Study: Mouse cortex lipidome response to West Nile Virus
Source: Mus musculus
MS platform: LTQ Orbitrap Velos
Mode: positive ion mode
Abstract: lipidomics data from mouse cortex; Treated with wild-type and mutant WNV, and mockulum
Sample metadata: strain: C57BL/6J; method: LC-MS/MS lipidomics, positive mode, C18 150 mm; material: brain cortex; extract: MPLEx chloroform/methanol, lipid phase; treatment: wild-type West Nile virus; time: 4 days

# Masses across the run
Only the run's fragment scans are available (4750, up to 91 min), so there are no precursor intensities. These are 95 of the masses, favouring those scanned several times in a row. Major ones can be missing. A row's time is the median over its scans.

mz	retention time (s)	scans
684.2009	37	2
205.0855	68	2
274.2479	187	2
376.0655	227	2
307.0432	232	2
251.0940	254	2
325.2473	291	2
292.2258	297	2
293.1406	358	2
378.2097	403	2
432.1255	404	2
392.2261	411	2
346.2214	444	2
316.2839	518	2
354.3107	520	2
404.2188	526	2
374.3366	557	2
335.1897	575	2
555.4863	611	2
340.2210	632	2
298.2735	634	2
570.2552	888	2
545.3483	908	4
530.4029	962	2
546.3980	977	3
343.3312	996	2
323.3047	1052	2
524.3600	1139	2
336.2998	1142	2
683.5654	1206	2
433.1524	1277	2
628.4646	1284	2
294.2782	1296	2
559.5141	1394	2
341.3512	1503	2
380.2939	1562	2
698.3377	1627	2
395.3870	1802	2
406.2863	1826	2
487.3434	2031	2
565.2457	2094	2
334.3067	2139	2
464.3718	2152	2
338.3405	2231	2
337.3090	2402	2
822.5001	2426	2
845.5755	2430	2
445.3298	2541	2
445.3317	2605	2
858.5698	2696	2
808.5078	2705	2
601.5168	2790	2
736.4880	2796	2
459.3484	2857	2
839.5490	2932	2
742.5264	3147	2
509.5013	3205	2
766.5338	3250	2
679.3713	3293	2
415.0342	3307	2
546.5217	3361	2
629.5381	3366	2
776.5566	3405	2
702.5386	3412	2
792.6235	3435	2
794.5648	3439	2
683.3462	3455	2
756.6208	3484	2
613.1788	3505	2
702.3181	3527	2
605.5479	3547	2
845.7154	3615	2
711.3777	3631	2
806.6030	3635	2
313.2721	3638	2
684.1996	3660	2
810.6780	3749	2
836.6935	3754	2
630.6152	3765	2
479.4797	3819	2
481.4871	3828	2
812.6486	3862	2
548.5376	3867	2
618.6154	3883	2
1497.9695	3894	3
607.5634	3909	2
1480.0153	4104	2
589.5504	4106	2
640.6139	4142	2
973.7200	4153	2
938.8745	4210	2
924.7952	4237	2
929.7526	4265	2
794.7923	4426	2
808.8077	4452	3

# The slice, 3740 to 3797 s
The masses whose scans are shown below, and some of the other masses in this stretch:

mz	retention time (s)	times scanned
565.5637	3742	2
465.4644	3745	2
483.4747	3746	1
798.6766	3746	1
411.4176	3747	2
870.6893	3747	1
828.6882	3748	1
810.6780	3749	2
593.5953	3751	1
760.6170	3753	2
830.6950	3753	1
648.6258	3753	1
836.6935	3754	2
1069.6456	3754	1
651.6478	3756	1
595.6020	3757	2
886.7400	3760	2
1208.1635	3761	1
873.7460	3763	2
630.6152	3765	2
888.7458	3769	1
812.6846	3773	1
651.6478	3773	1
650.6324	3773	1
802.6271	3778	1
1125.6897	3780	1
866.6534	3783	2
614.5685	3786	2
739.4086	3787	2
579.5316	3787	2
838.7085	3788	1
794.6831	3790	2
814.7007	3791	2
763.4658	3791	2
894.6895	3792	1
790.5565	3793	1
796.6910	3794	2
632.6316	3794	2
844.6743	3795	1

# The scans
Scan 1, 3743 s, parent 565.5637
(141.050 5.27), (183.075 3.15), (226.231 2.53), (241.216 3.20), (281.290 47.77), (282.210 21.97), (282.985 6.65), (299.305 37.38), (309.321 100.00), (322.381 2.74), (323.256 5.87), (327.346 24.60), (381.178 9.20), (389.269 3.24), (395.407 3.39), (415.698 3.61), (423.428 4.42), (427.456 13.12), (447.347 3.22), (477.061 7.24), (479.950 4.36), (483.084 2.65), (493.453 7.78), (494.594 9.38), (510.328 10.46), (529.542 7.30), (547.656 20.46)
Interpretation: Ion formula probably C36H73N2O2+.

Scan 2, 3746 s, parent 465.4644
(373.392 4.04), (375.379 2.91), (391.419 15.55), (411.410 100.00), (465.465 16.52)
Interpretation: Ion formula probably C31H61O2+. Another ion of the same compound would help confirm this. Much of the strong signal is not assigned to this ion.

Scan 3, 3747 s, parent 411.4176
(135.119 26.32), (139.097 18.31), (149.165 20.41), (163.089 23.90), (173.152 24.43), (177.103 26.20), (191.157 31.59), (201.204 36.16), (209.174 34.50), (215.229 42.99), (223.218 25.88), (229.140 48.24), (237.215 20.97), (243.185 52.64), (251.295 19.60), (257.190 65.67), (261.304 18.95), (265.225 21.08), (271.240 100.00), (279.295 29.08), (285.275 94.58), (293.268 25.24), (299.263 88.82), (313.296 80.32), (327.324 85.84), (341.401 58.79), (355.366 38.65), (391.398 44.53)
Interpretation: Ion formula probably C27H55O2+. A better scan would help confirm this. Much of the strong signal is not assigned to this ion.

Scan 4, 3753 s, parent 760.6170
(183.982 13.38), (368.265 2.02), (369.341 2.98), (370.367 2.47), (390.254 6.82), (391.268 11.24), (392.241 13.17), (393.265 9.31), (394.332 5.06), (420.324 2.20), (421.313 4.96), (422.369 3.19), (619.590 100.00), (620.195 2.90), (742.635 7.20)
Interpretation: Ion formula probably C43H87NO7P+. Confidence 0.71.

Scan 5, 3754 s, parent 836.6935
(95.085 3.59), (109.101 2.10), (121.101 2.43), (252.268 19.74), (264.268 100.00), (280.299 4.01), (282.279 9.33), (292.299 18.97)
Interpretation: The fragments point to hexosylceramide: HexCer 18:1;O2/26:2, C50H93NO8, [M+H]+.

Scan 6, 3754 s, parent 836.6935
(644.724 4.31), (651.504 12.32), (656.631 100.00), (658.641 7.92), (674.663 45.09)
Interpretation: Losses from the precursor: C6H12O6 to 656.631. Tentatively the lipid HexCer 44:3;O2 (C50H93NO8, [M+H]+). Confidence 0.59.

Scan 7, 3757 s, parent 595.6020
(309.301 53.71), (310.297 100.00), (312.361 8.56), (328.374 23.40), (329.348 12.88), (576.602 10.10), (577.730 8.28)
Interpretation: Ion formula probably C38H77N2O2+. The selected precursor is its M+2 isotope peak. Confidence 0.65.

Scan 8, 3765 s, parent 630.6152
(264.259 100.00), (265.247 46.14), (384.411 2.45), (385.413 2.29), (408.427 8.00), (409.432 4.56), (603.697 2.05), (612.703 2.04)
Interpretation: Ion formula probably C42H80NO2+. A better scan would help confirm this. Much of the strong signal is not assigned to this ion.

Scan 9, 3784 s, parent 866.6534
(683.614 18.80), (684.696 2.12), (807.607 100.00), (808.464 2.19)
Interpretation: Tentatively the lipid PC 40:1 (C48H94NO8P, [M+Na]+). A better scan would help confirm this. Confidence 0.57.

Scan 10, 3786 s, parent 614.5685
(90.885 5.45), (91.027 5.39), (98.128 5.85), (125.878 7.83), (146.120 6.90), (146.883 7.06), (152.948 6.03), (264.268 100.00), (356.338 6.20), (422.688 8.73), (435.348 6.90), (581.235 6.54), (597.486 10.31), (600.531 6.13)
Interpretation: Ion formula probably C37H76NO5+. A better scan would help confirm this. Confidence 0.80.

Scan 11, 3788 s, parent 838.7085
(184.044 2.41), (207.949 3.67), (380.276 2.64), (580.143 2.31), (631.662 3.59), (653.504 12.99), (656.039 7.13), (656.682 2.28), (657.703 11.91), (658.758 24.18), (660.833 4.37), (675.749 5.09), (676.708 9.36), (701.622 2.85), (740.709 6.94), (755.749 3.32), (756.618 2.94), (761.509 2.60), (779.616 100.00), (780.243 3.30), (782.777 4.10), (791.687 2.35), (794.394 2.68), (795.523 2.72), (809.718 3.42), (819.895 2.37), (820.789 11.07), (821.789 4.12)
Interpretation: Ion formula probably C50H96NO8+. A better scan would help confirm this.

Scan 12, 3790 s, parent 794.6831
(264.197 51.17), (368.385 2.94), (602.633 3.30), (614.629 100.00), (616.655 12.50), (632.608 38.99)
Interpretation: Ion formula probably C48H92NO7+.

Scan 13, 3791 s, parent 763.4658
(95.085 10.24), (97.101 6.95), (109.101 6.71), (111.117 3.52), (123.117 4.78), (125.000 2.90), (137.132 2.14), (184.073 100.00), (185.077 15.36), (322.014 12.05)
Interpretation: Low-mass fragments fit 109.101 C8H13+, 97.101 C7H13+, 95.085 C7H11+. No formula scored well. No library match.

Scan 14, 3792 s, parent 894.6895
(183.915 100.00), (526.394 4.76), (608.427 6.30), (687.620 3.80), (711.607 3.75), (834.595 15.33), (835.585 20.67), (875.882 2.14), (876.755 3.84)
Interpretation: Ion formula probably C52H97NO8P+. A better scan would help confirm this. Much of the strong signal is not assigned to this ion.

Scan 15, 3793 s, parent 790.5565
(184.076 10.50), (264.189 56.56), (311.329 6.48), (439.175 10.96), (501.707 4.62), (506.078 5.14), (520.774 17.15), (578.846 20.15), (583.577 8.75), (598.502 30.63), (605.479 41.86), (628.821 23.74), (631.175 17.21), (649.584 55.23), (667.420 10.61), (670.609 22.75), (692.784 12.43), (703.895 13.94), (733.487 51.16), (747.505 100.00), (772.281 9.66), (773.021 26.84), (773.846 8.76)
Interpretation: Fragments: 605.479 C37H65O6+, 598.502 C35H68NO6+. Tentatively the lipid PC 34:2;O2 (C42H81NO10P, [M]+).

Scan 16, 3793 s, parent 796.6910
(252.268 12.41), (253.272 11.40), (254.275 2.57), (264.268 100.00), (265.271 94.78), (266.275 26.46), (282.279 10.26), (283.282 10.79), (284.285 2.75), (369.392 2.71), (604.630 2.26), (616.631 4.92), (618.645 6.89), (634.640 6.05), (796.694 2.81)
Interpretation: Ion formula probably C48H92NO7+. The selected precursor is its M+2 isotope peak.

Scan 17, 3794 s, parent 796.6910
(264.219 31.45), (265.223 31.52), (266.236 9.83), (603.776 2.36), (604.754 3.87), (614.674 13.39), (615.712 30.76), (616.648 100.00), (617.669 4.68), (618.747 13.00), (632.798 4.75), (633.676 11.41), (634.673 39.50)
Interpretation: Ion formula probably C48H92NO7+. The selected precursor is its M+2 isotope peak.

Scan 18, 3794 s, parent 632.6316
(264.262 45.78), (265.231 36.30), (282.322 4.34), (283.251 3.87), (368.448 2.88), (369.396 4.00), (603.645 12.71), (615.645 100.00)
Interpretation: Ion formula probably C42H82NO2+. Much of the strong signal is not assigned to this ion.

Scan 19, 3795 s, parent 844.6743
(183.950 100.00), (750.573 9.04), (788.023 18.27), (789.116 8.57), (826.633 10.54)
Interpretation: Ion formula probably C48H95NO8P+.

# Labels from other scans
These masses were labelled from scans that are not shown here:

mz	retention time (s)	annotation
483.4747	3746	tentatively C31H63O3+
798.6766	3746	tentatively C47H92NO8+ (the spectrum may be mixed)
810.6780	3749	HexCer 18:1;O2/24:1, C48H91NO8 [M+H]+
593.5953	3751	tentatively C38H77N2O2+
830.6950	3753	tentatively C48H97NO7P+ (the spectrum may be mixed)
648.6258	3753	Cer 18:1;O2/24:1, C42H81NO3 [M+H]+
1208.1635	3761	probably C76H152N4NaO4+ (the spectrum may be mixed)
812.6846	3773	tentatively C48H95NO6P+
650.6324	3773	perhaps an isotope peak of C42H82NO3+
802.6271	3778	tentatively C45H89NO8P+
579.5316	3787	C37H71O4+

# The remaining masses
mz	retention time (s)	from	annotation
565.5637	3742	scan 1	tentatively C36H73N2O2+
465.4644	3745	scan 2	tentatively C31H61O2+ (the spectrum may be mixed)
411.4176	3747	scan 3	tentatively C27H55O2+ (the spectrum may be mixed)
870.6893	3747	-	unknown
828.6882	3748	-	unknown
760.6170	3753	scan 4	tentatively C43H87NO7P+
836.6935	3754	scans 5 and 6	HexCer 18:1;O2/26:2, C50H93NO8 [M+H]+
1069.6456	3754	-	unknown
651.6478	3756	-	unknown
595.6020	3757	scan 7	perhaps an isotope peak of C38H77N2O2+
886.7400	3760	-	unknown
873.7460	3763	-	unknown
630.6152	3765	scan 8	tentatively C42H80NO2+ (the spectrum may be mixed)
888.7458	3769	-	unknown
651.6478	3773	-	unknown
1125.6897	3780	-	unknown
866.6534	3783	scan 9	tentatively PC 40:1, C48H94NO8P [M+Na]+
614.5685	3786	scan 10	tentatively C37H76NO5+
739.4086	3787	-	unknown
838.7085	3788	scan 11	tentatively C50H96NO8+
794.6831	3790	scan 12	tentatively C48H92NO7+
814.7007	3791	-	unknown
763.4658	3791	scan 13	unknown
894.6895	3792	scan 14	tentatively C52H97NO8P+ (the spectrum may be mixed)
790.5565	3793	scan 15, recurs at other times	tentatively PC 34:2;O2, C42H81NO10P [M]+ (perhaps background, or a peak's tail)
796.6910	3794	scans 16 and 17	perhaps an isotope peak of C48H92NO7+
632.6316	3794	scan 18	tentatively C42H82NO2+ (the spectrum may be mixed)
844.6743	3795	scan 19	tentatively C48H95NO8P+